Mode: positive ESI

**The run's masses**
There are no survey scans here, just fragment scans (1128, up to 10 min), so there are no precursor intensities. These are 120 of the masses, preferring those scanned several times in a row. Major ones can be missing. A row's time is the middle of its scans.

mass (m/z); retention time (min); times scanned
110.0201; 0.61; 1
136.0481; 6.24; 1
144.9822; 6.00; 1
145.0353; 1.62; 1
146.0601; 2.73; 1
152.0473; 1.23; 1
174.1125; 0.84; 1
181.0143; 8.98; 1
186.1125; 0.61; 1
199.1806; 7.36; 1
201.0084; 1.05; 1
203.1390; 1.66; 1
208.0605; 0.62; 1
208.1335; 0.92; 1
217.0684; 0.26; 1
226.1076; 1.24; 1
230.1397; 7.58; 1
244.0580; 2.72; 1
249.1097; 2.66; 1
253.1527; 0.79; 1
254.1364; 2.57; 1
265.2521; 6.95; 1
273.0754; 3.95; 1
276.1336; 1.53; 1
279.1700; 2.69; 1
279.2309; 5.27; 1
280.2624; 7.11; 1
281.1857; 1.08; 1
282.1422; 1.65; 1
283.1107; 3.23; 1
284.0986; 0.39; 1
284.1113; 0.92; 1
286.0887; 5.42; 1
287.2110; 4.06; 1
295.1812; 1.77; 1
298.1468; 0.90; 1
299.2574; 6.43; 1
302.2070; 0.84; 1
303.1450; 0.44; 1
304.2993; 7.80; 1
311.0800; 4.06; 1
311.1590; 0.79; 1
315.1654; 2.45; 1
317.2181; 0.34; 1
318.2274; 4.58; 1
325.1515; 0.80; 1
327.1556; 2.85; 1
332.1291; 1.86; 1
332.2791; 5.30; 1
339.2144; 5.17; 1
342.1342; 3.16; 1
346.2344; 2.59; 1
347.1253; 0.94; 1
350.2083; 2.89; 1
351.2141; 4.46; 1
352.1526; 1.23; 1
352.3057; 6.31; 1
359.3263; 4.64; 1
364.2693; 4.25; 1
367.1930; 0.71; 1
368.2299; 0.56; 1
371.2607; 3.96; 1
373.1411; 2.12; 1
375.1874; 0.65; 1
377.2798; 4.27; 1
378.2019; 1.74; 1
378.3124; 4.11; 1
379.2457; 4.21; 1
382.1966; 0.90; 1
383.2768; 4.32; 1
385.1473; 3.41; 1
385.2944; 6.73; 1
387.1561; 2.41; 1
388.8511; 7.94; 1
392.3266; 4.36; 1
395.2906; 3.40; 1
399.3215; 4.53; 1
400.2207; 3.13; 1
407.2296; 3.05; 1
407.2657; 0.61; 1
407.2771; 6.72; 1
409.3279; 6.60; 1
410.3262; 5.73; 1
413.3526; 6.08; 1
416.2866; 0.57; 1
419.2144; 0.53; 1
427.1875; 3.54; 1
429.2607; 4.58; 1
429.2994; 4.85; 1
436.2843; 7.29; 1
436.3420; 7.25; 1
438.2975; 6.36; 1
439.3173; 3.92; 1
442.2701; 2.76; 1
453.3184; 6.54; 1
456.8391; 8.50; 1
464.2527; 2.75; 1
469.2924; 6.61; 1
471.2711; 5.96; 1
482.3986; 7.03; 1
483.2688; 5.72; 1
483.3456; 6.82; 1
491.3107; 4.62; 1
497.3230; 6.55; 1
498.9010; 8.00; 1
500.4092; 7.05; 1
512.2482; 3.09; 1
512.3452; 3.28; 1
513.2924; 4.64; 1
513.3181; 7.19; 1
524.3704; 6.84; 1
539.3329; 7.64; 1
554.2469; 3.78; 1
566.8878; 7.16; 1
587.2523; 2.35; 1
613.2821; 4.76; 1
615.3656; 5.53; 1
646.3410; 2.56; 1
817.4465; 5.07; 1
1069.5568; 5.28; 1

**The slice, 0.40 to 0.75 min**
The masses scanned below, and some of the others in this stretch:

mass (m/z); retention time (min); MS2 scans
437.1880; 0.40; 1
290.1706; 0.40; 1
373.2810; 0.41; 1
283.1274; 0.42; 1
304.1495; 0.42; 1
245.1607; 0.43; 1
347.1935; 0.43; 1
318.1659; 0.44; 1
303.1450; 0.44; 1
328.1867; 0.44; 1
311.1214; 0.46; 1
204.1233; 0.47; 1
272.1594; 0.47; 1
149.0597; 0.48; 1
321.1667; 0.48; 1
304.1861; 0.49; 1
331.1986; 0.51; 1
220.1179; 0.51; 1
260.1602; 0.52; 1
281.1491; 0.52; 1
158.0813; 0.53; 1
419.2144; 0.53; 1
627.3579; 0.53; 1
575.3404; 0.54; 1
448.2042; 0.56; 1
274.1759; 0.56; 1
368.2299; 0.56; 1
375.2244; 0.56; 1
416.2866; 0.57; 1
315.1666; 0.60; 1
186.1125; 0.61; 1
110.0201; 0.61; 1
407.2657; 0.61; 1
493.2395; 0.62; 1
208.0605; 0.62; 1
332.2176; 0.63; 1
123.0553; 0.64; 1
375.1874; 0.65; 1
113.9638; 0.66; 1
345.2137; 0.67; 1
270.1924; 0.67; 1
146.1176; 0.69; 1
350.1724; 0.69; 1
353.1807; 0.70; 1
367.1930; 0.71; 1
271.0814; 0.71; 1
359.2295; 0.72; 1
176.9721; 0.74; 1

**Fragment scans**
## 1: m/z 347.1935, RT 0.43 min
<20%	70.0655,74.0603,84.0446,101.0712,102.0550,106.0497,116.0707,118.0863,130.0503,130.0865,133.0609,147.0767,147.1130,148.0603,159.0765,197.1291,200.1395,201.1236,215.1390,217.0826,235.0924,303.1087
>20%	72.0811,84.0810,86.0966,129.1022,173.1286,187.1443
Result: Ion C14H27N4O6+, likely [M+H]+ of C14H26N4O6; structure open. Confidence 0.98.
Fragment ions:
235.0924 C8H15N2O6+ (loss of C6H12N2)
217.0826 C8H13N2O5+ (loss of C6H14N2O)
215.1390 C10H19N2O3+ (loss of C4H8N2O3)
201.1236 C9H17N2O3+ (loss of C5H10N2O3)
200.1395 C9H18N3O2+ (loss of C5H9NO4)
197.1291 C10H17N2O2+ (loss of C4H10N2O4)
187.1443 C9H19N2O2+ (loss of C5H8N2O4)
173.1286 C8H17N2O2+ (loss of C6H10N2O4)
159.0765 C6H11N2O3+ (loss of C8H16N2O3)
148.0603 C5H10NO4+ (loss of C9H17N3O2)
147.1130 C6H15N2O2+
147.0767 C5H11N2O3+
133.0609 C4H9N2O3+
130.0865 C6H12NO2+
130.0503 C5H8NO3+
129.1022 C6H13N2O+
118.0863 C5H12NO2+
116.0707 C5H10NO2+
106.0497 C3H8NO3+
102.0550 C4H8NO2+
101.0712 C4H9N2O+
86.0966 C5H12N+
84.0810 C5H10N+
84.0446 C4H6NO+
74.0603 C3H8NO+
72.0811 C4H10N+
70.0655 C4H8N+

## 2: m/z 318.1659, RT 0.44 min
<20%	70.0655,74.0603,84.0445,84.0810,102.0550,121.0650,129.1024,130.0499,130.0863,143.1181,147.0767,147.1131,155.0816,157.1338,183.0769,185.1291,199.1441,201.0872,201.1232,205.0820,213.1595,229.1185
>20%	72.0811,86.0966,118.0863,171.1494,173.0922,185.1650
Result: Ion C13H24N3O6+, likely [M+H]+ of C13H23N3O6; structure open. Confidence 0.97.
Candidates for C13H23N3O6 [M+H]+, with the chance of each:
Ala-Val-Glu, CC(N)C(=O)NC(C(=O)NC(CCC(=O)O)C(=O)O)C(C)C: 0.09
Val-Ala-Glu, CC(NC(=O)C(N)C(C)C)C(=O)NC(CCC(=O)O)C(=O)O: 0.07
Gly-Ile-Glu, CCC(C)C(NC(=O)CN)C(=O)NC(CCC(=O)O)C(=O)O: 0.03
something else: 0.81
Fragment ions:
229.1185 C10H17N2O4+ (loss of C3H7NO2)
213.1595 C11H21N2O2+ (loss of C2H3NO4)
205.0820 C7H13N2O5+ (loss of C6H11NO)
201.1232 C9H17N2O3+ (loss of C4H7NO3)
201.0872 C8H13N2O4+ (loss of C5H11NO2)
199.1441 C10H19N2O2+ (loss of C3H5NO4)
185.1650 C10H21N2O+ (loss of C3H3NO5)
185.1291 C9H17N2O2+ (loss of C4H7NO4)
183.0769 C8H11N2O3+ (loss of C5H13NO3)
173.0922 C7H13N2O3+ (loss of C6H11NO3)
171.1494 C9H19N2O+ (loss of C4H5NO5)
157.1338 C8H17N2O+ (loss of C5H7NO5)
155.0816 C7H11N2O2+ (loss of C6H13NO4)
147.1131 C6H15N2O2+ (loss of C7H9NO4)
147.0767 C5H11N2O3+ (loss of C8H13NO3)
143.1181 C7H15N2O+ (loss of C6H9NO5)
130.0863 C6H12NO2+ (loss of C7H12N2O4)
130.0499 C5H8NO3+ (loss of C8H16N2O3)
129.1024 C6H13N2O+ (loss of C7H11NO5)
121.0650 C8H9O+ (loss of C5H15N3O5)
118.0863 C5H12NO2+
102.0550 C4H8NO2+
86.0966 C5H12N+
84.0810 C5H10N+
84.0445 C4H6NO+
74.0603 C3H8NO+
72.0811 C4H10N+
70.0655 C4H8N+

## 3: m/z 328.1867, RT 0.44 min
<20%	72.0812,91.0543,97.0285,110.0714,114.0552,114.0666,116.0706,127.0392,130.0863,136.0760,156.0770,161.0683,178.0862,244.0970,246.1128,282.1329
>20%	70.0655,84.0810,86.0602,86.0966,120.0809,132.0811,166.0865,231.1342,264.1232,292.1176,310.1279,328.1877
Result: Ion C15H26N3O5+, likely [M+H]+ of C15H25N3O5; structure open. Confidence 0.95. Class: Carboxylic acids and derivatives.
Candidates for C15H25N3O5 [M+H]+, with the chance of each:
CC(C)C(NC(=O)C1CC(O)CN1C(=O)C1CCCN1)C(=O)O (in silico): 0.20
something else: 0.80
Fragment ions:
328.1877 C15H26N3O5+ (precursor)
282.1329 C14H20NO5+ (loss of CH6N2)
264.1232 C14H18NO4+
246.1128 C14H16NO3+
231.1342 C10H19N2O4+ (loss of C5H7NO)
178.0862 C10H12NO2+ (loss of C5H14N2O3)
166.0865 C9H12NO2+ (loss of C6H14N2O3)
156.0770 C6H10N3O2+ (loss of C9H16O3)
136.0760 C8H10NO+ (loss of C7H16N2O4)
132.0811 C9H10N+ (loss of C6H16N2O5)
130.0863 C6H12NO2+ (loss of C9H14N2O3)
127.0392 C6H7O3+
120.0809 C8H10N+
116.0706 C5H10NO2+
114.0666 C4H8N3O+
114.0552 C5H8NO2+
110.0714 C5H8N3+
97.0285 C5H5O2+
91.0543 C7H7+
86.0966 C5H12N+
86.0602 C4H8NO+
84.0810 C5H10N+
72.0812 C4H10N+
70.0655 C4H8N+

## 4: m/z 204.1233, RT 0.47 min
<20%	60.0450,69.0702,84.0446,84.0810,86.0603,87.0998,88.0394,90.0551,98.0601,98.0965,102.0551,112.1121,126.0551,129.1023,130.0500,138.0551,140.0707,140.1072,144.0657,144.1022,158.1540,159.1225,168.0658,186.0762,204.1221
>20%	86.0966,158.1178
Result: The ion is C9H18NO4+. Confidence 1.00. Class: Carboxylic acids and derivatives.
Fragment ions:
204.1221 C9H18NO4+ (precursor)
158.1178 C8H16NO2+ (loss of CH2O2)
144.1022 C7H14NO2+ (loss of C2H4O2)
144.0657 C6H10NO3+ (loss of C3H8O)
140.1072 C8H14NO+ (loss of CH2O2 + H2O)
140.0707 C7H10NO2+
138.0551 C7H8NO2+
130.0500 C5H8NO3+ (loss of C4H10O)
126.0551 C6H8NO2+
112.1121 C7H14N+ (loss of C2H4O4)
102.0551 C4H8NO2+ (loss of C5H10O2)
98.0965 C6H12N+ (loss of C3H6O4)
98.0601 C5H8NO+ (loss of C4H10O3)
90.0551 C3H8NO2+ (loss of C6H10O2)
88.0394 C3H6NO2+ (loss of C6H12O2)
86.0966 C5H12N+ (loss of C4H6O4)
86.0603 C4H8NO+ (loss of C5H10O3)
84.0810 C5H10N+ (loss of C4H8O4)
84.0446 C4H6NO+ (loss of C5H12O3)
69.0702 C5H9+ (loss of C4H9NO4)
60.0450 C2H6NO+ (loss of C7H12O3)

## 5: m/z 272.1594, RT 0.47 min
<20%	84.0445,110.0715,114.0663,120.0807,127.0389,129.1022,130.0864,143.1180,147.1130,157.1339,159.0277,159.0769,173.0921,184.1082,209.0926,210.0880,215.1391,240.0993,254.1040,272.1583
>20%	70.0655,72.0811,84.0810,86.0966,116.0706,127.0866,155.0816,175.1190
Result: Ion C12H22N3O4+, likely [M+H]+ of C12H21N3O4; structure open. Confidence 0.92.
Fragment ions:
272.1583 C12H22N3O4+ (precursor)
215.1391 C10H19N2O3+ (loss of C2H3NO)
210.0880 C9H12N3O3+
209.0926 C10H13N2O3+
184.1082 C8H14N3O2+ (loss of C4H8O2)
173.0921 C7H13N2O3+ (loss of C5H9NO)
159.0769 C6H11N2O3+ (loss of C6H11NO)
159.0277 C4H5N3O4+•
157.1339 C8H17N2O+ (loss of C4H5NO3)
155.0816 C7H11N2O2+ (loss of C5H11NO2)
147.1130 C6H15N2O2+ (loss of C6H7NO2)
143.1180 C7H15N2O+ (loss of C5H7NO3)
130.0864 C6H12NO2+ (loss of C6H10N2O2)
129.1022 C6H13N2O+ (loss of C6H9NO3)
127.0866 C6H11N2O+ (loss of C6H11NO3)
127.0389 C6H7O3+ (loss of C6H15N3O)
120.0807 C8H10N+ (loss of C4H12N2O4)
116.0706 C5H10NO2+ (loss of C7H12N2O2)
114.0663 C4H8N3O+ (loss of C8H14O3)
110.0715 C5H8N3+ (loss of C7H14O4)
86.0966 C5H12N+ (loss of C7H10N2O4)
84.0810 C5H10N+ (loss of C7H12N2O4)
84.0445 C4H6NO+ (loss of C8H16N2O3)
72.0811 C4H10N+
70.0655 C4H8N+

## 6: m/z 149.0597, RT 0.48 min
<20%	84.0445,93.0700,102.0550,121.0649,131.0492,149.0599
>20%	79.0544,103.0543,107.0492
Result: The ion is C9H9O2+. Possibly formed in the source. Confidence 1.00.
Fragment ions:
149.0599 C9H9O2+ (precursor)
131.0492 C9H7O+ (loss of H2O)
121.0649 C8H9O+ (loss of CO)
107.0492 C7H7O+ (loss of C2H2O)
103.0543 C8H7+ (loss of CH2O2)
93.0700 C7H9+ (loss of C2O2)
79.0544 C6H7+ (loss of C3H2O2)

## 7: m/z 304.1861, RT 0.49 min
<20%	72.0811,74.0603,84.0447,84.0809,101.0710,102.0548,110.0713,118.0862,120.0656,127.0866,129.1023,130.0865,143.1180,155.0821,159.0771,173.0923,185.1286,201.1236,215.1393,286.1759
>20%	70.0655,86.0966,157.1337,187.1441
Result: Ion C13H26N3O5+, likely [M+H]+ of C13H25N3O5; structure open. Confidence 0.99. Class: Polypeptides.
Candidates for C13H25N3O5 [M+H]+, with the chance of each:
Ile-Ala-Thr, CCC(C)C(N)C(=O)NC(C)C(=O)NC(C(=O)O)C(C)O: 0.24
Leu-Ala-Thr, CC(C)CC(N)C(=O)NC(C)C(=O)NC(C(=O)O)C(C)O: 0.06
something else: 0.70
Fragment ions:
286.1759 C13H24N3O4+ (loss of H2O)
215.1393 C10H19N2O3+ (loss of C3H7NO2)
201.1236 C9H17N2O3+ (loss of C4H9NO2)
187.1441 C9H19N2O2+ (loss of C4H7NO3)
185.1286 C9H17N2O2+ (loss of C4H9NO3)
173.0923 C7H13N2O3+ (loss of C6H13NO2)
159.0771 C6H11N2O3+ (loss of C7H15NO2)
157.1337 C8H17N2O+ (loss of C5H9NO4)
155.0821 C7H11N2O2+ (loss of C6H15NO3)
143.1180 C7H15N2O+ (loss of C6H11NO4)
130.0865 C6H12NO2+ (loss of C7H14N2O3)
129.1023 C6H13N2O+ (loss of C7H13NO4)
127.0866 C6H11N2O+ (loss of C7H15NO4)
120.0656 C4H10NO3+ (loss of C9H16N2O2)
118.0862 C5H12NO2+ (loss of C8H14N2O3)
110.0713 C5H8N3+ (loss of C8H18O5)
102.0548 C4H8NO2+
101.0710 C4H9N2O+
86.0966 C5H12N+
84.0809 C5H10N+
84.0447 C4H6NO+
74.0603 C3H8NO+
72.0811 C4H10N+
70.0655 C4H8N+

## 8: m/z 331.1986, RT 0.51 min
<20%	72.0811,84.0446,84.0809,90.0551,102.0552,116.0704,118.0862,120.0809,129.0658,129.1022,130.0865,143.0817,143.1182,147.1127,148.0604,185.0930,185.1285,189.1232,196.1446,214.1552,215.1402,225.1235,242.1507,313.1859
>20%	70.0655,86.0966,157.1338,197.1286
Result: Ion C14H27N4O5+, likely [M+H]+ of C14H26N4O5; structure open. Confidence 0.99.
Candidates for C14H26N4O5 [M+H]+, with the chance of each:
Gln-Leu-Ala, CC(C)CC(NC(=O)C(N)CCC(N)=O)C(=O)NC(C)C(=O)O: 0.12
Gln-Ile-Ala, CCC(C)C(NC(=O)C(N)CCC(N)=O)C(=O)NC(C)C(=O)O: 0.05
something else: 0.83
Fragment ions:
313.1859 C14H25N4O4+ (loss of H2O)
242.1507 C11H20N3O3+ (loss of C3H7NO2)
225.1235 C11H17N2O3+ (loss of C3H10N2O2)
215.1402 C10H19N2O3+ (loss of C4H8N2O2)
214.1552 C10H20N3O2+ (loss of C4H7NO3)
197.1286 C10H17N2O2+ (loss of C4H10N2O3)
196.1446 C10H18N3O+ (loss of C4H9NO4)
189.1232 C8H17N2O3+ (loss of C6H10N2O2)
185.1285 C9H17N2O2+ (loss of C5H10N2O3)
185.0930 C8H13N2O3+ (loss of C6H14N2O2)
157.1338 C8H17N2O+ (loss of C6H10N2O4)
148.0604 C5H10NO4+ (loss of C9H17N3O)
147.1127 C6H15N2O2+ (loss of C8H12N2O3)
143.1182 C7H15N2O+ (loss of C7H12N2O4)
143.0817 C6H11N2O2+ (loss of C8H16N2O3)
130.0865 C6H12NO2+
129.1022 C6H13N2O+
129.0658 C5H9N2O2+
120.0809 C8H10N+
118.0862 C5H12NO2+
116.0704 C5H10NO2+
102.0552 C4H8NO2+
90.0551 C3H8NO2+
86.0966 C5H12N+
84.0809 C5H10N+
84.0446 C4H6NO+
72.0811 C4H10N+
70.0655 C4H8N+

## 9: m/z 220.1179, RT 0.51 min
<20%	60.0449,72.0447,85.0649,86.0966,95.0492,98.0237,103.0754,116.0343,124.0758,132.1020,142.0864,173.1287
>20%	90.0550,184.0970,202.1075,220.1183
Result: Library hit: pantothenic acid; C9H17NO5; [M+H]+; CC(C)(CO)C(O)C(=O)NCCC(=O)O. Compound class: Organic oxygen compounds > Organooxygen compounds.
Fragment ions:
220.1183 C9H18NO5+ (precursor)
202.1075 C9H16NO4+ (loss of H2O)
184.0970 C9H14NO3+ (loss of 2 H2O)
142.0864 C7H12NO2+ (loss of C2H6O3)
124.0758 C7H10NO+
116.0343 C4H6NO3+ (*C(=O)NCCC(=O)O)
103.0754 C5H11O2+ (*C(O)C(C)(C)CO)
98.0237 C4H4NO2+
95.0492 C6H7O+
90.0550 C3H8NO2+ (loss of C6H10O3)
86.0966 C5H12N+ (loss of C4H6O5)
85.0649 C5H9O+ (loss of C4H9NO4)
72.0447 C3H6NO+ (loss of C6H12O4)

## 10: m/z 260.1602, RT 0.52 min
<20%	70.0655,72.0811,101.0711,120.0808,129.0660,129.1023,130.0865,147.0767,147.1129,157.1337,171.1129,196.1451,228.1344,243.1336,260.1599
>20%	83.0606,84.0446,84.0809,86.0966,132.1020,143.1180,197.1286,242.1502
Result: Ion C11H22N3O4+, likely [M+H]+ of C11H21N3O4; structure open. Confidence 0.96. Class: Carboxylic acids and derivatives.
Candidates for C11H21N3O4 [M+H]+, with the chance of each:
Gln-Ile, CCC(C)C(NC(=O)C(N)CCC(N)=O)C(=O)O: 0.10
Gln-Leu, CC(C)CC(NC(=O)C(N)CCC(N)=O)C(=O)O: 0.06
something else: 0.84
Fragment ions:
260.1599 C11H22N3O4+ (precursor)
243.1336 C11H19N2O4+ (loss of NH3)
242.1502 C11H20N3O3+ (loss of H2O)
228.1344 C10H18N3O3+ (loss of CH4O)
197.1286 C10H17N2O2+ (loss of CH5NO2)
196.1451 C10H18N3O+ (loss of CH2O2 + H2O)
171.1129 C8H15N2O2+ (loss of C3H7NO2)
157.1337 C8H17N2O+ (loss of C3H5NO3)
147.1129 C6H15N2O2+ (loss of C5H7NO2)
147.0767 C5H11N2O3+ (loss of C6H11NO)
143.1180 C7H15N2O+ (loss of C4H7NO3)
132.1020 C6H14NO2+ (loss of C5H8N2O2)
130.0865 C6H12NO2+ (loss of C5H10N2O2)
129.1023 C6H13N2O+ (loss of C5H9NO3)
129.0660 C5H9N2O2+ (loss of C6H13NO2)
120.0808 C8H10N+
101.0711 C4H9N2O+ (loss of C7H13NO3)
86.0966 C5H12N+ (loss of C6H10N2O4)
84.0809 C5H10N+ (loss of C6H12N2O4)
84.0446 C4H6NO+ (loss of C7H16N2O3)
83.0606 C4H7N2+ (loss of C7H15NO4)
72.0811 C4H10N+ (loss of C7H12N2O4)
70.0655 C4H8N+ (loss of C7H14N2O4)

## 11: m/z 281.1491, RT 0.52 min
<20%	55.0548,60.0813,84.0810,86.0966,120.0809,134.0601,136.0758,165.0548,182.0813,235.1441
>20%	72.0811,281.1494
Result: Formula C14H20N2O4, ion [M+H]+. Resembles Val-Tyr (CC(C)C(N)C(=O)NC(Cc1ccc(O)cc1)C(=O)O) but not peak for peak; possibly an isomer. (Organic acids and derivatives / Carboxylic acids and derivatives).
Fragment ions:
281.1494 C14H21N2O4+ (precursor)
235.1441 C13H19N2O2+ (loss of CH2O2)
182.0813 C9H12NO3+ (loss of C5H9NO)
165.0548 C9H9O3+ (loss of C5H12N2O)
136.0758 C8H10NO+ (loss of C6H11NO3)
72.0811 C4H10N+
55.0548 C4H7+

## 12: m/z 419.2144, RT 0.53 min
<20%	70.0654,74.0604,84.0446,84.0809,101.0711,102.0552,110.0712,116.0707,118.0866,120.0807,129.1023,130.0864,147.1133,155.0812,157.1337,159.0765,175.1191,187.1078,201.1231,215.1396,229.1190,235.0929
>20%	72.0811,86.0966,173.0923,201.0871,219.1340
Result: Ion C17H31N4O8+, likely [M+H]+ of C17H30N4O8; structure open. Confidence 0.94. Class: Polypeptides.
Fragment ions:
235.0929 C8H15N2O6+ (loss of C9H16N2O2)
229.1190 C10H17N2O4+ (loss of C7H14N2O4)
219.1340 C9H19N2O4+
215.1396 C10H19N2O3+
201.1231 C9H17N2O3+
201.0871 C8H13N2O4+
187.1078 C8H15N2O3+
175.1191 C6H15N4O2+
173.0923 C7H13N2O3+
159.0765 C6H11N2O3+
157.1337 C8H17N2O+
155.0812 C7H11N2O2+
147.1133 C6H15N2O2+
130.0864 C6H12NO2+
129.1023 C6H13N2O+
120.0807 C8H10N+
118.0866 C5H12NO2+
116.0707 C5H10NO2+
110.0712 C5H8N3+
102.0552 C4H8NO2+
101.0711 C4H9N2O+
86.0966 C5H12N+
84.0809 C5H10N+
84.0446 C4H6NO+
74.0604 C3H8NO+
72.0811 C4H10N+
70.0654 C4H8N+

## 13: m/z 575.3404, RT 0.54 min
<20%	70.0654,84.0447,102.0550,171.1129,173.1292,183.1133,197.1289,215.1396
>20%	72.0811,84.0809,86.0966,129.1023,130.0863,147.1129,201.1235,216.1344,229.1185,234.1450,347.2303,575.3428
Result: Ion C25H47N6O9+, likely [M+H]+ of C25H46N6O9; structure open. Confidence 1.00. Class: Carboxylic acids and derivatives.
Candidates for C25H46N6O9 [M+H]+, with the chance of each:
CCC(C)C(NC(=O)C(CCC(=O)O)NC(=O)C(N)C(C)C)C(=O)NC(CO)C(=O)NC(CCCCN)C(=O)O (in silico): 0.13
something else: 0.87
Fragment ions:
575.3428 C25H47N6O9+ (precursor)
234.1450 C9H20N3O4+
229.1185 C10H17N2O4+
216.1344 C9H18N3O3+
215.1396 C10H19N2O3+
201.1235 C9H17N2O3+
197.1289 C10H17N2O2+
183.1133 C9H15N2O2+
173.1292 C8H17N2O2+
171.1129 C8H15N2O2+
147.1129 C6H15N2O2+
130.0863 C6H12NO2+
129.1023 C6H13N2O+
102.0550 C4H8NO2+
86.0966 C5H12N+
84.0809 C5H10N+
84.0447 C4H6NO+
72.0811 C4H10N+
70.0654 C4H8N+

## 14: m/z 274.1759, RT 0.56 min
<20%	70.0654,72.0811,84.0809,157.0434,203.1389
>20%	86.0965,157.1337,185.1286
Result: Ion C12H24N3O4+, likely [M+H]+ of C12H23N3O4; structure open. Confidence 0.99. Class: Polypeptides.
Candidates for C12H23N3O4 [M+H]+, with the chance of each:
Ile-Ala-Ala, CCC(C)C(N)C(=O)NC(C)C(=O)NC(C)C(=O)O: 0.15
Leu-Ala-Ala, CC(C)CC(N)C(=O)NC(C)C(=O)NC(C)C(=O)O: 0.11
something else: 0.74
Fragment ions:
203.1389 C9H19N2O3+ (loss of C3H5NO)
185.1286 C9H17N2O2+ (loss of C3H7NO2)
157.1337 C8H17N2O+ (loss of C4H7NO3)
86.0965 C5H12N+ (loss of C7H12N2O4)
84.0809 C5H10N+ (loss of C7H14N2O4)
72.0811 C4H10N+
70.0654 C4H8N+

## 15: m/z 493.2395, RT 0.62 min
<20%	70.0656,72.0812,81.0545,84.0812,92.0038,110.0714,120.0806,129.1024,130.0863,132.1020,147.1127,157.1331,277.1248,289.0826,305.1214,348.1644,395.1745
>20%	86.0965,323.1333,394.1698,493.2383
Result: Ion formula probably C20H34N6NaO7+. This ion alone may not settle the call. Confidence 0.71.
Fragment ions:
493.2383 C20H34N6NaO7+ (precursor)
394.1698 C15H25N5NaO6+ (loss of C5H9NO)
348.1644 C14H23N5NaO4+ (loss of C6H11NO3)
323.1333 C12H20N4NaO5+ (loss of C8H14N2O2)
157.1331 C8H17N2O+
147.1127 C6H15N2O2+
132.1020 C6H14NO2+
130.0863 C6H12NO2+
129.1024 C6H13N2O+
120.0806 C8H10N+
110.0714 C5H8N3+
86.0965 C5H12N+
84.0812 C5H10N+
72.0812 C4H10N+
70.0656 C4H8N+

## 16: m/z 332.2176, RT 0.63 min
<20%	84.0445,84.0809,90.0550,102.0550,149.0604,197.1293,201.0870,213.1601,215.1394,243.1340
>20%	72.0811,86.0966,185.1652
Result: Ion C15H30N3O5+, likely [M+H]+ of C15H29N3O5; structure open. Confidence 0.99.
Fragment ions:
243.1340 C11H19N2O4+ (loss of C4H11NO)
215.1394 C10H19N2O3+ (loss of C5H11NO2)
213.1601 C11H21N2O2+ (loss of C4H9NO3)
201.0870 C8H13N2O4+ (loss of C7H17NO)
197.1293 C10H17N2O2+ (loss of C5H13NO3)
185.1652 C10H21N2O+ (loss of C5H9NO4)
149.0604 C9H9O2+
102.0550 C4H8NO2+
90.0550 C3H8NO2+
86.0966 C5H12N+
84.0809 C5H10N+
84.0445 C4H6NO+
72.0811 C4H10N+

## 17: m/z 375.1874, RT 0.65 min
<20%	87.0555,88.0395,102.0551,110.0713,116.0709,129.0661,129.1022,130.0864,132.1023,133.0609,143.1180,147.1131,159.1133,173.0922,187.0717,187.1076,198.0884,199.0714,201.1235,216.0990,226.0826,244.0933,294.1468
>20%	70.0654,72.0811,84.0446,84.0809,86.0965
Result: The ion is C15H27N4O7+. This ion alone may not settle the call. Confidence 0.95.
Fragment ions:
244.0933 C9H14N3O5+ (loss of C6H13NO2)
226.0826 C9H12N3O4+ (loss of C6H15NO3)
201.1235 C9H17N2O3+ (loss of C6H10N2O4)
199.0714 C8H11N2O4+ (loss of C7H16N2O3)
187.1076 C8H15N2O3+ (loss of C7H12N2O4)
187.0717 C7H11N2O4+ (loss of C8H16N2O3)
173.0922 C7H13N2O3+
159.1133 C7H15N2O2+
147.1131 C6H15N2O2+
143.1180 C7H15N2O+
133.0609 C4H9N2O3+
132.1023 C6H14NO2+
130.0864 C6H12NO2+
129.1022 C6H13N2O+
129.0661 C5H9N2O2+
116.0709 C5H10NO2+
110.0713 C5H8N3+
102.0551 C4H8NO2+
88.0395 C3H6NO2+
87.0555 C3H7N2O+
86.0965 C5H12N+
84.0809 C5H10N+
84.0446 C4H6NO+
72.0811 C4H10N+
70.0654 C4H8N+

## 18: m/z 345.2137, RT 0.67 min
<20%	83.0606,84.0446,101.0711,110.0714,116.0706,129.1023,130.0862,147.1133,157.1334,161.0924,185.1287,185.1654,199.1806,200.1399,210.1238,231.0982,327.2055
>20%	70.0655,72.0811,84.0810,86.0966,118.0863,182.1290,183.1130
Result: Ion C15H29N4O5+, likely [M+H]+ of C15H28N4O5; structure open. Confidence 0.97.
Fragment ions:
231.0982 C9H15N2O5+ (loss of C6H14N2)
210.1238 C10H16N3O2+ (loss of C5H13NO3)
200.1399 C9H18N3O2+ (loss of C6H11NO3)
199.1806 C11H23N2O+ (loss of C4H6N2O4)
185.1654 C10H21N2O+ (loss of C5H8N2O4)
185.1287 C9H17N2O2+ (loss of C6H12N2O3)
183.1130 C9H15N2O2+ (loss of C6H14N2O3)
182.1290 C9H16N3O+ (loss of C6H13NO4)
161.0924 C6H13N2O3+ (loss of C9H16N2O2)
157.1334 C8H17N2O+ (loss of C7H12N2O4)
147.1133 C6H15N2O2+ (loss of C9H14N2O3)
130.0862 C6H12NO2+
129.1023 C6H13N2O+
118.0863 C5H12NO2+
116.0706 C5H10NO2+
110.0714 C5H8N3+
101.0711 C4H9N2O+
86.0966 C5H12N+
84.0810 C5H10N+
84.0446 C4H6NO+
83.0606 C4H7N2+
72.0811 C4H10N+
70.0655 C4H8N+

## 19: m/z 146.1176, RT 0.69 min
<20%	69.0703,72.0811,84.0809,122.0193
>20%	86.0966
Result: The ion is C7H16NO2+. Confidence 1.00. Class: Carboxylic acids and derivatives.
Fragment ions:
86.0966 C5H12N+ (loss of C2H4O2)
84.0809 C5H10N+ (loss of C2H6O2)
72.0811 C4H10N+ (loss of C3H6O2)
69.0703 C5H9+ (loss of C2H7NO2)

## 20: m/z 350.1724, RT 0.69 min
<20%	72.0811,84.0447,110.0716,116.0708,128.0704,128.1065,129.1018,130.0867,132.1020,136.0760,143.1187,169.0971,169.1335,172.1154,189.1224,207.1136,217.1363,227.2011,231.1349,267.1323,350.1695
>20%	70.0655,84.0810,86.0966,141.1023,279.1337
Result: Ion C17H24N3O5+, likely [M+H]+ of C17H23N3O5; structure open. Confidence 0.92.
Candidates for C17H23N3O5 [M+H]+, with the chance of each:
Ala-Pro-Tyr, CC(N)C(=O)N1CCCC1C(=O)NC(Cc1ccc(O)cc1)C(=O)O: 0.10
something else: 0.90
Fragment ions:
350.1695 C17H24N3O5+ (precursor)
279.1337 C14H19N2O4+ (loss of C3H5NO)
231.1349 C10H19N2O4+ (loss of C7H5NO)
207.1136 C11H15N2O2+ (loss of C6H9NO3)
169.1335 C9H17N2O+ (loss of C8H7NO4)
169.0971 C8H13N2O2+ (loss of C9H11NO3)
143.1187 C7H15N2O+
141.1023 C7H13N2O+
136.0760 C8H10NO+
132.1020 C6H14NO2+
130.0867 C6H12NO2+
129.1018 C6H13N2O+
128.1065 C7H14NO+
128.0704 C6H10NO2+
116.0708 C5H10NO2+
110.0716 C5H8N3+
86.0966 C5H12N+
84.0810 C5H10N+
84.0447 C4H6NO+
72.0811 C4H10N+
70.0655 C4H8N+

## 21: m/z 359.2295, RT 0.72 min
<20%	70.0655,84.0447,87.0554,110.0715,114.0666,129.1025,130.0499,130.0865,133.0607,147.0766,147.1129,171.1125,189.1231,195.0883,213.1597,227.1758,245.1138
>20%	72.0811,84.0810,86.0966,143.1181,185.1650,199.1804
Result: Ion C16H31N4O5+, likely [M+H]+ of C16H30N4O5; structure open. Confidence 0.97. Class: Polypeptides.
Fragment ions:
245.1138 C10H17N2O5+ (loss of C6H14N2)
227.1758 C12H23N2O2+ (loss of C4H8N2O3)
213.1597 C11H21N2O2+ (loss of C5H10N2O3)
199.1804 C11H23N2O+ (loss of C5H8N2O4)
195.0883 C8H11N4O2+
189.1231 C8H17N2O3+ (loss of C8H14N2O2)
185.1650 C10H21N2O+ (loss of C6H10N2O4)
171.1125 C8H15N2O2+ (loss of C8H16N2O3)
147.1129 C6H15N2O2+
147.0766 C5H11N2O3+
143.1181 C7H15N2O+
133.0607 C4H9N2O3+
130.0865 C6H12NO2+
130.0499 C5H8NO3+
129.1025 C6H13N2O+
114.0666 C4H8N3O+
110.0715 C5H8N3+
87.0554 C3H7N2O+
86.0966 C5H12N+
84.0810 C5H10N+
84.0447 C4H6NO+
72.0811 C4H10N+
70.0655 C4H8N+

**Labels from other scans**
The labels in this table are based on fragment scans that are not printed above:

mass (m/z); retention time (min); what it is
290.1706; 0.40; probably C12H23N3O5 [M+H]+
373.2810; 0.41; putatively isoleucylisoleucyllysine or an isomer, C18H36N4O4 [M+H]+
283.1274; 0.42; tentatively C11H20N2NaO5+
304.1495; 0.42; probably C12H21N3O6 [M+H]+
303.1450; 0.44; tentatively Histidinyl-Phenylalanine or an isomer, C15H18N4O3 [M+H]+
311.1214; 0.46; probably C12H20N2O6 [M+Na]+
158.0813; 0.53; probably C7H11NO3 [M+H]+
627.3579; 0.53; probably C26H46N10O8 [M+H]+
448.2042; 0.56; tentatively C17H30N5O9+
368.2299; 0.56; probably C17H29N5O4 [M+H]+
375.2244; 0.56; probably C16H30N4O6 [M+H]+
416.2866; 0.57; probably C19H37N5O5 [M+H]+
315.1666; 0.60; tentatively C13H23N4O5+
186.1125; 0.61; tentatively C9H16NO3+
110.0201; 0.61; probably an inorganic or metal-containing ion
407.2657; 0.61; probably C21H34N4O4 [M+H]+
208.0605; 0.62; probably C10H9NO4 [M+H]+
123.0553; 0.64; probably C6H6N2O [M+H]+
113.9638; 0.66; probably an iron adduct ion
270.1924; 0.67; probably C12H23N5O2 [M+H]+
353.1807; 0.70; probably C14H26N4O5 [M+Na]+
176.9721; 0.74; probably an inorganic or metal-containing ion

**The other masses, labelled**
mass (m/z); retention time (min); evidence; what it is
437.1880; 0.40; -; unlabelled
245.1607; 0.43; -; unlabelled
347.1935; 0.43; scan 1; probably C14H26N4O6 [M+H]+
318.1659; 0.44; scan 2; probably C13H23N3O6 [M+H]+
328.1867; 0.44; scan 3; probably C15H25N3O5 [M+H]+
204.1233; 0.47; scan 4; C9H18NO4+
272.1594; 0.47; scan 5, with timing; probably [M+H-H2O]+ of the molecule that gives 290.1706 (C12H23N3O5)
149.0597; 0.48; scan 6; C9H9O2+
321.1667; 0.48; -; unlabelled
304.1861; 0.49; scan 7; probably C13H25N3O5 [M+H]+
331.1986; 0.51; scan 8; probably C14H26N4O5 [M+H]+
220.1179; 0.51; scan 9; putatively pantothenic acid, C9H17NO5 [M+H]+
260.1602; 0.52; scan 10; probably C11H21N3O4 [M+H]+
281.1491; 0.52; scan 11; tentatively Val-Tyr or an isomer, C14H20N2O4 [M+H]+
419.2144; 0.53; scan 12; probably C17H30N4O8 [M+H]+
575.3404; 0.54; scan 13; probably C25H46N6O9 [M+H]+
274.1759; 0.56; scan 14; probably C12H23N3O4 [M+H]+
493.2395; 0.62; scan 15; tentatively C20H34N6NaO7+
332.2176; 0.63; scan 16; probably C15H29N3O5 [M+H]+
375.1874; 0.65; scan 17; probably C15H27N4O7+
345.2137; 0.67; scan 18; probably C15H28N4O5 [M+H]+
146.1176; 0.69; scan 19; C7H16NO2+
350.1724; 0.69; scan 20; probably C17H23N3O5 [M+H]+
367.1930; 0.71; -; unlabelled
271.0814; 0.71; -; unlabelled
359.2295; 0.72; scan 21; probably C16H30N4O5 [M+H]+

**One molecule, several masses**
- At 0.40 min, 2 masses probably come from one molecule, C12H23N3O5: 290.1706 [M+H]+ and 272.1594 [M+H-H2O]+.